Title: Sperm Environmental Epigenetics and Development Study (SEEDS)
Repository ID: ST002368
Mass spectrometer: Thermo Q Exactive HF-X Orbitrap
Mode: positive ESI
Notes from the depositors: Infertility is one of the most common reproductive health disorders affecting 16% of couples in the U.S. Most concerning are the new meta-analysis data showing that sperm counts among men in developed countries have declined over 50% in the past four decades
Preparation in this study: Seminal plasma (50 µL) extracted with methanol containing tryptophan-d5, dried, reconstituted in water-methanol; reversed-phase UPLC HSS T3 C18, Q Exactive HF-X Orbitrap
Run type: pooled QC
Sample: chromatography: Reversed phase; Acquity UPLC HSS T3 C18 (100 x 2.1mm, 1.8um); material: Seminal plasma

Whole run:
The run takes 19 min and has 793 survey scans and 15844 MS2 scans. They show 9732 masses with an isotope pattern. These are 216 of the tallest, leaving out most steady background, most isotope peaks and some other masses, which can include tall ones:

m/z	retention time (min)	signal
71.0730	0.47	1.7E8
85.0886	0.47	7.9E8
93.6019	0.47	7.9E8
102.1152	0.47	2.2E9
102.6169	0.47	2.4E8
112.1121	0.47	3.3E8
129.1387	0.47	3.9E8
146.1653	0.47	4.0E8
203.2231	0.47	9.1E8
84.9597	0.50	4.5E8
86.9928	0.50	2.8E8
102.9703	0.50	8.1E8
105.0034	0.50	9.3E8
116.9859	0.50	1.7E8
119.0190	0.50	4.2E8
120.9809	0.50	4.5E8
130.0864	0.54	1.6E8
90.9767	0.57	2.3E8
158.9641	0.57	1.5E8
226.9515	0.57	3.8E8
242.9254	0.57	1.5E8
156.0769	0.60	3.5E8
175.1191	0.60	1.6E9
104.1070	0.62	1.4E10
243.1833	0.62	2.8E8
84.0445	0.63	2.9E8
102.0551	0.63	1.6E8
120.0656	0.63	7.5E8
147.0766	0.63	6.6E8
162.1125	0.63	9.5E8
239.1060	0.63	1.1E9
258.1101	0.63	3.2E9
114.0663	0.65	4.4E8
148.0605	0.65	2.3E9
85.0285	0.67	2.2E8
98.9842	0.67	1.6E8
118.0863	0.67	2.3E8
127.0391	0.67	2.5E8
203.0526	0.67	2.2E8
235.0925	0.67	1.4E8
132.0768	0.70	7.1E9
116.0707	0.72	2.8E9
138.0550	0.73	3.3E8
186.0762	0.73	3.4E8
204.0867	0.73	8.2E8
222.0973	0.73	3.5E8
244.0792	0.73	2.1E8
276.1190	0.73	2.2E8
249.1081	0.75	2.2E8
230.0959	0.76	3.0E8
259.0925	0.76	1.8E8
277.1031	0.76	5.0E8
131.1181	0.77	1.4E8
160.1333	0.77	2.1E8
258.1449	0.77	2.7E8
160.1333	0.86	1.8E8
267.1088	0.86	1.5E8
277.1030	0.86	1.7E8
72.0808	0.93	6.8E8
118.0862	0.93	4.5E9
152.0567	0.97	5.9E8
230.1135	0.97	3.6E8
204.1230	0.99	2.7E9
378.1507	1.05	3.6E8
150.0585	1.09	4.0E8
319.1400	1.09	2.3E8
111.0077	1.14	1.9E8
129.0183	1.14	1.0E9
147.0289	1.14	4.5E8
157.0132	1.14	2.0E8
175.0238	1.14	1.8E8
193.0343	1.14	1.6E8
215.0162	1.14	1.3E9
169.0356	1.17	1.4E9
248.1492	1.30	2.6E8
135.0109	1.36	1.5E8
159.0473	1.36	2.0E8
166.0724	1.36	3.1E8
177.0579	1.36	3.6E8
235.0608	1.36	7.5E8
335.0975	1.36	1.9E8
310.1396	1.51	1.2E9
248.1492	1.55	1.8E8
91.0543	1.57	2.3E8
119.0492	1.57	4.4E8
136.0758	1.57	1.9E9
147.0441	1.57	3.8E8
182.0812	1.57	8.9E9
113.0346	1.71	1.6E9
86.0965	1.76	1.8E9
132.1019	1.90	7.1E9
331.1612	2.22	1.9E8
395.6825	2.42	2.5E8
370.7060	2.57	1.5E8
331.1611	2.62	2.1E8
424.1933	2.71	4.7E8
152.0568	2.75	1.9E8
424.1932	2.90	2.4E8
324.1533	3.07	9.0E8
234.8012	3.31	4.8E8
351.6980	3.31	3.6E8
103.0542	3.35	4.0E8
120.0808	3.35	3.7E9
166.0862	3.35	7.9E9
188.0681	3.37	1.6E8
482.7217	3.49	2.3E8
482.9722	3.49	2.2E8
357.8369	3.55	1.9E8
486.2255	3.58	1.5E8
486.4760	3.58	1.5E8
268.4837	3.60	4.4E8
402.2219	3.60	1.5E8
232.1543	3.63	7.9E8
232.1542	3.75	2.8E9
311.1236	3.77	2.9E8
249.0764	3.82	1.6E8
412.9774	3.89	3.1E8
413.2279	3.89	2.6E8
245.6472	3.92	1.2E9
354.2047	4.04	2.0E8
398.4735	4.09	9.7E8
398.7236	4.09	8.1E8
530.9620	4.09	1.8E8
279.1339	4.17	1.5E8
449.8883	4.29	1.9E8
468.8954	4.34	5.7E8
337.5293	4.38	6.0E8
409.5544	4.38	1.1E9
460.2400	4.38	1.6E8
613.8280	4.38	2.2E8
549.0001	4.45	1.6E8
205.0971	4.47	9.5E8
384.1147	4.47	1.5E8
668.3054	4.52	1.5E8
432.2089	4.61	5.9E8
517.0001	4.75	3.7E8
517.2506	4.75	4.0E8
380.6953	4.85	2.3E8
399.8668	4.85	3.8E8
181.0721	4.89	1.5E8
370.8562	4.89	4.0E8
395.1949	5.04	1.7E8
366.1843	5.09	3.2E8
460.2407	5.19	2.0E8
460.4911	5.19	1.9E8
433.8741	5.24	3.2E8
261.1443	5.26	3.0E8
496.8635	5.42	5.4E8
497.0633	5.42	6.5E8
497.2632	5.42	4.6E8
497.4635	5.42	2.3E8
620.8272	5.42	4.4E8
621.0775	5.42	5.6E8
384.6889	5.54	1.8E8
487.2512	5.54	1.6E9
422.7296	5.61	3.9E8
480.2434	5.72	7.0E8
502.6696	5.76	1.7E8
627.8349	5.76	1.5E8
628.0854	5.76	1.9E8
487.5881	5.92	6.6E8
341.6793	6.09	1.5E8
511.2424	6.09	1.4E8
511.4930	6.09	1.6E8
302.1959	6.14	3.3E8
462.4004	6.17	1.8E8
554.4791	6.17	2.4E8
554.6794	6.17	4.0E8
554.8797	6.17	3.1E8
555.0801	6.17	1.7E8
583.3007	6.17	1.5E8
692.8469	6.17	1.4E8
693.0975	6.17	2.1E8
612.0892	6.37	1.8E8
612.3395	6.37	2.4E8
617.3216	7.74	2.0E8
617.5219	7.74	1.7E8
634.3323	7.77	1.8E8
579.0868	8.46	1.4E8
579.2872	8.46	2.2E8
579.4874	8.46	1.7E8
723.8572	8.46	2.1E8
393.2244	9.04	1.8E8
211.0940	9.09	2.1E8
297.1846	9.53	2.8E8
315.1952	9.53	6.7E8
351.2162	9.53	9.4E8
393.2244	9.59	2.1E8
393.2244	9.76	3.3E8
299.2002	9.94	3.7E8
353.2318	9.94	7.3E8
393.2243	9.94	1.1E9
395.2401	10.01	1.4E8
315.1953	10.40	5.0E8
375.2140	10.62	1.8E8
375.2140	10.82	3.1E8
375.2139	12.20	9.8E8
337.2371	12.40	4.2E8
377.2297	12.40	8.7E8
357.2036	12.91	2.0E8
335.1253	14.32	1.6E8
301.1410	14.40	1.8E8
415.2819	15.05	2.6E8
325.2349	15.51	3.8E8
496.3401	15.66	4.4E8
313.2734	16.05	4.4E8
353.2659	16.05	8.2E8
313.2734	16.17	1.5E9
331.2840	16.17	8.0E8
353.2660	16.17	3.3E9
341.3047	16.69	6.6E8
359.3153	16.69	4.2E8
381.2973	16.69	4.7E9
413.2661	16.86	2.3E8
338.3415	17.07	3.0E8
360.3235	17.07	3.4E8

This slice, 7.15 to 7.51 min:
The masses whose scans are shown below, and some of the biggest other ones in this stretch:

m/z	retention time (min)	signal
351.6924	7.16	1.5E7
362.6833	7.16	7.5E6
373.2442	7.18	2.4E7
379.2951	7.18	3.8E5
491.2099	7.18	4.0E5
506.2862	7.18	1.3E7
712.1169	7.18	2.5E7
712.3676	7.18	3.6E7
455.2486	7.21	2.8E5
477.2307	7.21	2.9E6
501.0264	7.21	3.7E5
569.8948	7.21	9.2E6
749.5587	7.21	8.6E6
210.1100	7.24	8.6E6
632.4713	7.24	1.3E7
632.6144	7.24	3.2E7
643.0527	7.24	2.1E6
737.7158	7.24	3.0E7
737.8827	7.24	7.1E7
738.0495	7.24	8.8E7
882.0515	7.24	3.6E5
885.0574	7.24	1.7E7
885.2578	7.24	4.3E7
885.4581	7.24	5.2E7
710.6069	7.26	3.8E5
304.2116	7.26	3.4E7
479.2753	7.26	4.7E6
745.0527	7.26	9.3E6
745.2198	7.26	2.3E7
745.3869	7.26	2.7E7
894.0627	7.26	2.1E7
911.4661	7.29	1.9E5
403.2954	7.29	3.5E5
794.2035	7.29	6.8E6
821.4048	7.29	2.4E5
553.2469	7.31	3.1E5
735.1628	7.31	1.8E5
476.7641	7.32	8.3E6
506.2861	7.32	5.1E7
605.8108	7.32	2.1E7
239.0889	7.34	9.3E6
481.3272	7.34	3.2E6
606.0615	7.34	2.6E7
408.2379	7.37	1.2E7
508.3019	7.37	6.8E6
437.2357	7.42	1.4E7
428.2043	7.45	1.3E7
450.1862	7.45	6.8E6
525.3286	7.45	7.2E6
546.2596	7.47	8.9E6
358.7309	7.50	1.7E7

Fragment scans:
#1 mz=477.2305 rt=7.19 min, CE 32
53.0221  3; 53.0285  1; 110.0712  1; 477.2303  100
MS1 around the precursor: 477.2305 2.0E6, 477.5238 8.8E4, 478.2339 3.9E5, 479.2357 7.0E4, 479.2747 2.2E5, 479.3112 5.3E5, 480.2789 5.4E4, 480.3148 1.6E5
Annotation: Composition C20H38NaO11+; not identified further. Another ion of the same compound would help confirm this.

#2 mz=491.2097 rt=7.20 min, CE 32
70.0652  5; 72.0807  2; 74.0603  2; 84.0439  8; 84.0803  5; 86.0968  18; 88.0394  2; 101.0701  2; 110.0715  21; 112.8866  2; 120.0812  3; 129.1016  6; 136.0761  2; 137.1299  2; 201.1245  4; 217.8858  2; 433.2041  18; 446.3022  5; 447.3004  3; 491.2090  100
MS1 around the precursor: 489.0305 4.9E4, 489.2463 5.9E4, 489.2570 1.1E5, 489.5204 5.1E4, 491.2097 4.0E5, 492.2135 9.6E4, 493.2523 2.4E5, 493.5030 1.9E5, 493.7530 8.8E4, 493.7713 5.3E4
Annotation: Fragments with one fitting formula: 136.0761 C8H10NO+, 120.0812 C8H10N+, 110.0715 C5H8N3+, 88.0394 C3H6NO2+, 86.0968 C5H12N+, 84.0803 C5H10N+, 84.0439 C4H6NO+, 74.0603 C3H8NO+, 72.0807 C4H10N+, 70.0652 C4H8N+. Ranked ion formulas (unconfirmed): C18H31N6O10+, score 0.40.

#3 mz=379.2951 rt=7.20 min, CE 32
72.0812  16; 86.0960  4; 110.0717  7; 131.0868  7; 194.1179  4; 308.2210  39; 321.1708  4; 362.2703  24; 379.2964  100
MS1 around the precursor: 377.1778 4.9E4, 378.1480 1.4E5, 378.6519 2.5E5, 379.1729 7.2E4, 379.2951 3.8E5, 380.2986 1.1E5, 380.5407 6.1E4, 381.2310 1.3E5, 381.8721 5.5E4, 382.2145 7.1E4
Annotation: Tentative composition C22H39N2O3+.

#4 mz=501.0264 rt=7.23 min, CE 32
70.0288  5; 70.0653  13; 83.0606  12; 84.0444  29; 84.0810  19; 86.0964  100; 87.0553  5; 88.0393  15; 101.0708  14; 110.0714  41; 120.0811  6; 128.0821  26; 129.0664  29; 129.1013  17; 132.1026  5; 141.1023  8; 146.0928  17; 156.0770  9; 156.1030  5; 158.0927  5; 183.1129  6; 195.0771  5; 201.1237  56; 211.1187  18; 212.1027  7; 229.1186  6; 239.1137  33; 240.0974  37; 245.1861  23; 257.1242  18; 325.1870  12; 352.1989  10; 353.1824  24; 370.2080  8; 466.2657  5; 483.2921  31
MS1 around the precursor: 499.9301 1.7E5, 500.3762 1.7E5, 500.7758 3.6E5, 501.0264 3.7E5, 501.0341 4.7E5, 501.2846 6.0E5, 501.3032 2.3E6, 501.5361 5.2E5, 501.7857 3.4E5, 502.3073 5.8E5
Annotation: Fragments with one fitting formula: 156.0770 C6H10N3O2+, 146.0928 C5H12N3O2+, 141.1023 C7H13N2O+, 132.1026 C6H14NO2+, 129.0664 C5H9N2O2+, 128.0821 C5H10N3O+, 120.0811 C8H10N+, 110.0714 C5H8N3+, 101.0708 C4H9N2O+, 88.0393 C3H6NO2+, 87.0553 C3H7N2O+, 86.0964 C5H12N+, 84.0810 C5H10N+, 84.0444 C4H6NO+, 83.0606 C4H7N2+, 70.0653 C4H8N+. The spectrum may be mixed.

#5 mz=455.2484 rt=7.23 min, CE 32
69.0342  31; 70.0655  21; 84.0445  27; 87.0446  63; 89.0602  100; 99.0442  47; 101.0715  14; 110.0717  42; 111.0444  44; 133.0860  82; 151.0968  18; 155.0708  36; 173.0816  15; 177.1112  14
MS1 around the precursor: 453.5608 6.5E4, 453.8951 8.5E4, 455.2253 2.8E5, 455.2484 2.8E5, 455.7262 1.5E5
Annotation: Fragments with one fitting formula: 155.0708 C8H11O3+, 151.0968 C6H15O4+, 133.0860 C6H13O3+, 111.0444 C6H7O2+, 110.0717 C5H8N3+, 101.0715 C4H9N2O+, 99.0442 C5H7O2+, 89.0602 C4H9O2+, 87.0446 C4H7O2+, 84.0445 C4H6NO+, 70.0655 C4H8N+. The spectrum may be mixed.

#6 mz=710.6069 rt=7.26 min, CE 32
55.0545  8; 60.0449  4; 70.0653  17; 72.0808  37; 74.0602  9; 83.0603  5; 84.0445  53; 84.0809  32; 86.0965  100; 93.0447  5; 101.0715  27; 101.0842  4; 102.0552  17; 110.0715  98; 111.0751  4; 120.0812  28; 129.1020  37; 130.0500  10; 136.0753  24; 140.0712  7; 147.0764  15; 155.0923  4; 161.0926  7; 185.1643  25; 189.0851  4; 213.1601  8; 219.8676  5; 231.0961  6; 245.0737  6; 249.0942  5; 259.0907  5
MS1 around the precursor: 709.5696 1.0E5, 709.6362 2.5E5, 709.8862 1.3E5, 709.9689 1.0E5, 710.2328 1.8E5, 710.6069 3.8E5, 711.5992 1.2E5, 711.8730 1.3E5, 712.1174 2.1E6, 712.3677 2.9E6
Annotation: Fragments with one fitting formula: 161.0926 C6H13N2O3+, 147.0764 C5H11N2O3+, 140.0712 C7H10NO2+, 130.0500 C5H8NO3+, 129.1020 C6H13N2O+, 120.0812 C8H10N+, 110.0715 C5H8N3+, 102.0552 C4H8NO2+, 101.0715 C4H9N2O+, 93.0447 C5H5N2+, 86.0965 C5H12N+, 84.0809 C5H10N+, 84.0445 C4H6NO+, 83.0603 C4H7N2+, 74.0602 C3H8NO+, 72.0808 C4H10N+, 70.0653 C4H8N+, 55.0545 C4H7+. The spectrum may be mixed.

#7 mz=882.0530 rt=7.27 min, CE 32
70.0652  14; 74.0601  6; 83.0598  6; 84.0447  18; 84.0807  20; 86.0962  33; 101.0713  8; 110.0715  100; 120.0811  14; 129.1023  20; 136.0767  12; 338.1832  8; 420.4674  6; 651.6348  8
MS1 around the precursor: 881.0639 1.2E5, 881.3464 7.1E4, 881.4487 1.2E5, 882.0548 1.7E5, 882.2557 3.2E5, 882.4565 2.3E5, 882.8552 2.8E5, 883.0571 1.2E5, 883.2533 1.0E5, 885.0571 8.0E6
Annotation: Fragments with one fitting formula: 129.1023 C6H13N2O+, 120.0811 C8H10N+, 110.0715 C5H8N3+, 101.0713 C4H9N2O+, 86.0962 C5H12N+, 84.0807 C5H10N+, 84.0447 C4H6NO+, 74.0601 C3H8NO+, 70.0652 C4H8N+. The spectrum may be mixed.

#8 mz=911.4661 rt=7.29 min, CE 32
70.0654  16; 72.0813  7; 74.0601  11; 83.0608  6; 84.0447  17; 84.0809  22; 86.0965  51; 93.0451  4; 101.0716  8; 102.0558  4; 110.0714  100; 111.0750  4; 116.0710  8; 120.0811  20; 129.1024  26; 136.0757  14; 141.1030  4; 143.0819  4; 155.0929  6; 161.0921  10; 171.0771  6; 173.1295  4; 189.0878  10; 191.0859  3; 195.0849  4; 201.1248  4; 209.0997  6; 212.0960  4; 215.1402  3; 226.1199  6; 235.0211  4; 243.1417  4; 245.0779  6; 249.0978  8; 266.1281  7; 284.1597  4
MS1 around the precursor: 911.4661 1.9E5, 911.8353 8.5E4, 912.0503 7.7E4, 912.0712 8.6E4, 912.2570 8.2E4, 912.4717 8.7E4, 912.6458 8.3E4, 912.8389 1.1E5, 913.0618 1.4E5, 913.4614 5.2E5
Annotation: Fragments with one fitting formula: 171.0771 C7H11N2O3+, 161.0921 C6H13N2O3+, 155.0929 C6H11N4O+, 136.0757 C8H10NO+, 129.1024 C6H13N2O+, 120.0811 C8H10N+, 116.0710 C5H10NO2+, 110.0714 C5H8N3+, 101.0716 C4H9N2O+, 86.0965 C5H12N+, 84.0809 C5H10N+, 84.0447 C4H6NO+, 83.0608 C4H7N2+, 74.0601 C3H8NO+, 72.0813 C4H10N+, 70.0654 C4H8N+. The spectrum may be mixed.

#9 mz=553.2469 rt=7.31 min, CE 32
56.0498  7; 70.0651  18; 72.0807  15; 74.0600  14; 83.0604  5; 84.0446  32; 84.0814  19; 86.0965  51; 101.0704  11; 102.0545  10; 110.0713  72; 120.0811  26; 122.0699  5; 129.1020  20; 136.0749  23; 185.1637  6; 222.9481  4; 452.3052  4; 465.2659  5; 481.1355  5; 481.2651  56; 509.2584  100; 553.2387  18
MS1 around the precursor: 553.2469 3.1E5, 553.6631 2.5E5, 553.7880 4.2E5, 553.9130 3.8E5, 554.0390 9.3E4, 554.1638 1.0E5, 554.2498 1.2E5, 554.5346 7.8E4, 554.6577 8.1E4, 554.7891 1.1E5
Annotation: Neutral losses: CO2 to 509.2584. Fragments with one fitting formula: 129.1020 C6H13N2O+, 120.0811 C8H10N+, 110.0713 C5H8N3+, 102.0545 C4H8NO2+, 86.0965 C5H12N+, 84.0814 C5H10N+, 84.0446 C4H6NO+, 74.0600 C3H8NO+, 72.0807 C4H10N+, 70.0651 C4H8N+, 56.0498 C3H6N+. The spectrum may be mixed.

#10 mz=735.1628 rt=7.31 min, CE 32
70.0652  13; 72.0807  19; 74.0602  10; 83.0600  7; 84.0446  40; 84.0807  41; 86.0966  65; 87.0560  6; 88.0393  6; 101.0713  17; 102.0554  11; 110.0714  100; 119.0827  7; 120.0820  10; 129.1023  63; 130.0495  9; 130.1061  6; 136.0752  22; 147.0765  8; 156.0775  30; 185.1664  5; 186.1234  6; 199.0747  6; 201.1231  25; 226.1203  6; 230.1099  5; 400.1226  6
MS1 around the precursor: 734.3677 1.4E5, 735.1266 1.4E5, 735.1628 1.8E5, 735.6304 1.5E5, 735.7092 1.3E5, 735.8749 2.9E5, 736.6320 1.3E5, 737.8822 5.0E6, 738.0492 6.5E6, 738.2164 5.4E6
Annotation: Fragments with one fitting formula: 147.0765 C5H11N2O3+, 130.0495 C5H8NO3+, 129.1023 C6H13N2O+, 110.0714 C5H8N3+, 102.0554 C4H8NO2+, 101.0713 C4H9N2O+, 88.0393 C3H6NO2+, 86.0966 C5H12N+, 84.0807 C5H10N+, 84.0446 C4H6NO+, 83.0600 C4H7N2+, 74.0602 C3H8NO+, 72.0807 C4H10N+, 70.0652 C4H8N+. The spectrum may be mixed.

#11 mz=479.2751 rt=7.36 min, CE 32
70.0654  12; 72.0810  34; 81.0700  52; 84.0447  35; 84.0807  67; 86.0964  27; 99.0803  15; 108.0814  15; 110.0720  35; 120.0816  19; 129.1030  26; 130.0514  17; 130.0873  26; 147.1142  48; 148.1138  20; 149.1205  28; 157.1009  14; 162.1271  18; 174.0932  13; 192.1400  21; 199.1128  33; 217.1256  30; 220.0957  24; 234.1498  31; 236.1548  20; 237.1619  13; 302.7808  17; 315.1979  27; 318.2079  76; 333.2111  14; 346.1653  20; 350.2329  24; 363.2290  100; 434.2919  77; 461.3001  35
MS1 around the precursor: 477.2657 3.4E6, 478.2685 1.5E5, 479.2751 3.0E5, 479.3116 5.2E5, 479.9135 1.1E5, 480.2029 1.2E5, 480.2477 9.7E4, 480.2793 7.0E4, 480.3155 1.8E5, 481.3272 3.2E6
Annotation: Tentative composition C25H39N2O7+. A better scan would help confirm this. The spectrum may be mixed.
Fragment ions:
  70.0654 = C4H8N+
  72.0810 = C4H10N+
  81.0700 = C6H9+
  84.0447 = C4H6NO+
  84.0807 = C5H10N+
  86.0964 = C5H12N+
  99.0803 = C6H11O+
  108.0814 = C7H10N+
  120.0816 = C8H10N+
  129.1030 = C6H13N2O+
  130.0873 = C6H12NO2+
  149.1205 = C10H15N+•
  157.1009 = C12H13+
  162.1271 = C11H16N+
  199.1128 = C14H15O+
  234.1498 = C14H20NO2+
  315.1979 = C23H25N+•
  346.1653 = C19H24NO5+
  350.2329 = C20H32NO4+
  363.2290 = C20H31N2O4+

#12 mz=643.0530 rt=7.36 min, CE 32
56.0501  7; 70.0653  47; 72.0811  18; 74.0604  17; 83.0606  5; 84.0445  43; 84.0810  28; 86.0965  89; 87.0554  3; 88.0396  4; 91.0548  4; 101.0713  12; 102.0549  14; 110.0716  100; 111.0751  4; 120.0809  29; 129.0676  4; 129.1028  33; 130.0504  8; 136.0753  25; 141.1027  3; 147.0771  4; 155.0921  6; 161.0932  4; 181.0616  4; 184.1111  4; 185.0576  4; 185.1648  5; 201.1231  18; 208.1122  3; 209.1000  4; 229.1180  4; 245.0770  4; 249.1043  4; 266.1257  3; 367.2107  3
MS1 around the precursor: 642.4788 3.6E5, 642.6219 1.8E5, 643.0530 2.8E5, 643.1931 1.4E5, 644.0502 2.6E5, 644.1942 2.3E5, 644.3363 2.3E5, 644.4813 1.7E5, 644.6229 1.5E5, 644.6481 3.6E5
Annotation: Fragments with one fitting formula: 130.0504 C5H8NO3+, 129.1028 C6H13N2O+, 120.0809 C8H10N+, 110.0716 C5H8N3+, 102.0549 C4H8NO2+, 101.0713 C4H9N2O+, 86.0965 C5H12N+, 84.0810 C5H10N+, 84.0445 C4H6NO+, 83.0606 C4H7N2+, 74.0604 C3H8NO+, 72.0811 C4H10N+, 70.0653 C4H8N+, 56.0501 C3H6N+. The spectrum may be mixed.

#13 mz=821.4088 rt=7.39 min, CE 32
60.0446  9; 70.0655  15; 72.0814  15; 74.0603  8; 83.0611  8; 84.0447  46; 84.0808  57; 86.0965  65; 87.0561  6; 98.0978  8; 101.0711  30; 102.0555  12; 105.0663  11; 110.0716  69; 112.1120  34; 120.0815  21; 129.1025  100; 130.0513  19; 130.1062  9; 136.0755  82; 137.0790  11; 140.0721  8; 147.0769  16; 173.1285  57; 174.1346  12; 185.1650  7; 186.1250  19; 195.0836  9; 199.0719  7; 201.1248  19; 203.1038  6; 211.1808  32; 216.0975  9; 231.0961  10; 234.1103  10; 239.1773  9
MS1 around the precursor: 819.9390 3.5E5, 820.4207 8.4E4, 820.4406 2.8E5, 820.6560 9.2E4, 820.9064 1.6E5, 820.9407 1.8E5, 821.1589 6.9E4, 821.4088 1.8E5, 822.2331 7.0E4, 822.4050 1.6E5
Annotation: Fragments with one fitting formula: 173.1285 C8H17N2O2+, 147.0769 C5H11N2O3+, 136.0755 C8H10NO+, 129.1025 C6H13N2O+, 112.1120 C7H14N+, 110.0716 C5H8N3+, 105.0663 C3H9N2O2+, 102.0555 C4H8NO2+, 101.0711 C4H9N2O+, 86.0965 C5H12N+, 84.0808 C5H10N+, 84.0447 C4H6NO+, 74.0603 C3H8NO+, 72.0814 C4H10N+, 70.0655 C4H8N+, 60.0446 C2H6NO+. The spectrum may be mixed.

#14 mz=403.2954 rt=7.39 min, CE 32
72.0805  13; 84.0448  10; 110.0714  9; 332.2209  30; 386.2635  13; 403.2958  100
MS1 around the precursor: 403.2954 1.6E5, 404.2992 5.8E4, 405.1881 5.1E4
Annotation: Tentative composition C24H39N2O3+. A better scan would help confirm this.

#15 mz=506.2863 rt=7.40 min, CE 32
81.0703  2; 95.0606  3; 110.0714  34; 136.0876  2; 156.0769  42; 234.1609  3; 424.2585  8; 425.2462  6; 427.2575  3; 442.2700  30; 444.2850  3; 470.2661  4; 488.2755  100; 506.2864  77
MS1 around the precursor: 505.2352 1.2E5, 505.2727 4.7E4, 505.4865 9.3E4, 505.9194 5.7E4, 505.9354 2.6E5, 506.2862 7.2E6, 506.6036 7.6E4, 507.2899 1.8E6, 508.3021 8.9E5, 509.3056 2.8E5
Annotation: Ion C26H40N3O7+, likely [M+H]+ of C26H39N3O7; structure open.
Fragment ions:
  110.0714 = C5H8N3+
  156.0769 = C6H10N3O2+
  424.2585 = C25H34N3O3+
  442.2700 = C25H36N3O4+ loss of CH2O2 + H2O
  470.2661 = C26H36N3O5+ loss of 2 H2O
  488.2755 = C26H38N3O6+ loss of H2O
  506.2864 = C26H40N3O7+ precursor

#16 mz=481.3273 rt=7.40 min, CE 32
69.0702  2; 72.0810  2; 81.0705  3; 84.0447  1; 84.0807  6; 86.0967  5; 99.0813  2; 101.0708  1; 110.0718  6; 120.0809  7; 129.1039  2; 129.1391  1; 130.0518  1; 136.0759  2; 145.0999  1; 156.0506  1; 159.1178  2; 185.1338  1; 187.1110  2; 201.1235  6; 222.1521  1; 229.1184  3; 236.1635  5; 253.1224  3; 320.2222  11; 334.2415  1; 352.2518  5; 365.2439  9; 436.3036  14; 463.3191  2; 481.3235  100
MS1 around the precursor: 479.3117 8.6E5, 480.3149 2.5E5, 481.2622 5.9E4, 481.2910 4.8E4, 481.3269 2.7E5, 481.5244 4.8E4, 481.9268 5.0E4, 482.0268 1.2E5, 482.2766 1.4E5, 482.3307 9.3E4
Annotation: Fragments with one fitting formula: 136.0759 C8H10NO+, 129.1391 C7H17N2+, 120.0809 C8H10N+, 101.0708 C4H9N2O+, 86.0967 C5H12N+, 84.0807 C5H10N+, 84.0447 C4H6NO+, 81.0705 C6H9+, 72.0810 C4H10N+, 69.0702 C5H9+. The spectrum may be mixed.

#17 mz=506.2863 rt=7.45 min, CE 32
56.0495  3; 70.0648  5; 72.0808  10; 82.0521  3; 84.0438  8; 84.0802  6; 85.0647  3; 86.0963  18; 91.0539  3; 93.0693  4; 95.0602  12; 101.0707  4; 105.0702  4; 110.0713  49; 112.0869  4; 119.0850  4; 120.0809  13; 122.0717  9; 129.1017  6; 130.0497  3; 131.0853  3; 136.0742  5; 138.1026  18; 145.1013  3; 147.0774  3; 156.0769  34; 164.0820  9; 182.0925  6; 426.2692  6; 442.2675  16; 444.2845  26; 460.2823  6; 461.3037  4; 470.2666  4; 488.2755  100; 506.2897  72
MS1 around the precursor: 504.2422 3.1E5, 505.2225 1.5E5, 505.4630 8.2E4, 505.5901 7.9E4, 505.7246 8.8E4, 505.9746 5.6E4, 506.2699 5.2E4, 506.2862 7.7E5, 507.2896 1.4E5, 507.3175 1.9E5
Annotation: Neutral losses: H2O to 488.2755. Ranked ion formulas (unconfirmed): C26H40N3O7+, score 0.88. If right, neutral C26H39N3O7, [M+H]+. If C26H40N3O7+: fragments: 488.2755 C26H38N3O6+, 460.2823 C25H38N3O5+, 444.2845 C25H38N3O4+, 182.0925 C8H12N3O2+, 164.0820 C8H10N3O+, 156.0769 C6H10N3O2+, 138.1026 C7H12N3+, 129.1017 C6H13N2O+, 122.0717 C6H8N3+, 120.0809 C8H10N+, 119.0850 C9H11+, 110.0713 C5H8N3+, 105.0702 C8H9+, 101.0707 C4H9N2O+, 95.0602 C5H7N2+, 93.0693 C7H9+, 86.0963 C5H12N+, 84.0802 C5H10N+, 84.0438 C4H6NO+, 72.0808 C4H10N+, 70.0648 C4H8N+.

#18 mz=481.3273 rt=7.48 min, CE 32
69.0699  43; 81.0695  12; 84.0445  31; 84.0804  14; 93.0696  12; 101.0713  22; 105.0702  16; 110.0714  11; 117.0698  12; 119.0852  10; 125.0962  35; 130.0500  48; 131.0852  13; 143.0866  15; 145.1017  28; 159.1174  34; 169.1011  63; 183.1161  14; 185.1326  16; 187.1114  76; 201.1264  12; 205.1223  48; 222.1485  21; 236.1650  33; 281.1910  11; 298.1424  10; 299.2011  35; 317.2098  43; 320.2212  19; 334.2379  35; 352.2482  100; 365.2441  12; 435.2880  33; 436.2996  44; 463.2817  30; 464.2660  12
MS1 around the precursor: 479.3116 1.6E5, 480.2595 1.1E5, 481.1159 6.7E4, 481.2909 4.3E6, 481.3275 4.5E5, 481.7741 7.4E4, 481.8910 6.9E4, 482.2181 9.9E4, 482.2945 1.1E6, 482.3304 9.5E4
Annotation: Composition C26H45N2O6+; not identified further. A better scan would help confirm this. The spectrum may be mixed.
Fragment ions:
  69.0699 = C5H9+
  81.0695 = C6H9+
  84.0445 = C4H6NO+
  84.0804 = C5H10N+
  93.0696 = C7H9+
  101.0713 = C4H9N2O+
  105.0702 = C8H9+
  117.0698 = C9H9+
  119.0852 = C9H11+
  125.0962 = C8H13O+
  130.0500 = C5H8NO3+
  131.0852 = C10H11+
  145.1017 = C11H13+
  159.1174 = C12H15+
  169.1011 = C13H13+
  183.1161 = C14H15+
  185.1326 = C14H17+
  187.1114 = C13H15O+
  205.1223 = C13H17O2+
  222.1485 = C13H20NO2+
  236.1650 = C14H22NO2+
  298.1424 = C15H22O6+•
  320.2212 = C19H30NO3+
  334.2379 = C20H32NO3+
  352.2482 = C20H34NO4+
  365.2441 = C20H33N2O4+

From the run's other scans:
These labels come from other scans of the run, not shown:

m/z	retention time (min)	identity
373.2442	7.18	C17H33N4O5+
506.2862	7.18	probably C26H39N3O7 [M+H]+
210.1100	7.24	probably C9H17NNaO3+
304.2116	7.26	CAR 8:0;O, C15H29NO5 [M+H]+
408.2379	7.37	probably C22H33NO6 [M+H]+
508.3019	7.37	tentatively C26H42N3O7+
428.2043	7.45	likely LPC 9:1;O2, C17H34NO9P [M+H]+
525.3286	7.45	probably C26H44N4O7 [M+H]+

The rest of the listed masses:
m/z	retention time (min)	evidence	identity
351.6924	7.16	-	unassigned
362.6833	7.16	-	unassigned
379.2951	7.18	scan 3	tentatively C22H39N2O3+
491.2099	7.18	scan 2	unassigned
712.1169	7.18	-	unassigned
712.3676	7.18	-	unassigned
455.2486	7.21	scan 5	unassigned
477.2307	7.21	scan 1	probably C20H38NaO11+
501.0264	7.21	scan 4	unassigned
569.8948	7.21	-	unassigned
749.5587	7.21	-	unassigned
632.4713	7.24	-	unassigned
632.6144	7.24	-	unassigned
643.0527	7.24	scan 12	unassigned
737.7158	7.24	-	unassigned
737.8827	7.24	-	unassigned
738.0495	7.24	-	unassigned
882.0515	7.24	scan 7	unassigned
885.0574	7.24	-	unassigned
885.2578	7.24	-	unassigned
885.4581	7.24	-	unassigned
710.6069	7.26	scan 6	unassigned
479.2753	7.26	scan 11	tentatively C25H39N2O7+ (the spectrum may be mixed)
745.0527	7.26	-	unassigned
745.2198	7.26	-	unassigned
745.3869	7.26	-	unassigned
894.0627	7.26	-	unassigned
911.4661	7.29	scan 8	unassigned
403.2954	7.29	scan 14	tentatively C24H39N2O3+
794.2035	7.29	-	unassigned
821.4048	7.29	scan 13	unassigned
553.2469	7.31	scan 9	unassigned
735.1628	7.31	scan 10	unassigned
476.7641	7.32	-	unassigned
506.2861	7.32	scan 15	probably C26H39N3O7 [M+H]+
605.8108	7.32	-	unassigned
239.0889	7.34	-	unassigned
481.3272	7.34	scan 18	probably C26H45N2O6+ (the spectrum may be mixed)
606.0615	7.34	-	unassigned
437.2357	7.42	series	probably a PEG-type polymer or detergent, one of a series 44.026 Da apart in neutral mass
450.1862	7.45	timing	probably [M+Na]+ of the molecule that gives 428.2043 (likely LPC 9:1;O2)
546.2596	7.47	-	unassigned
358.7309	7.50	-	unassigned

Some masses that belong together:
- At 7.45 min, 2 masses probably come from one molecule, likely LPC 9:1;O2 (C17H34NO9P): 428.2043 [M+H]+ and 450.1862 [M+Na]+.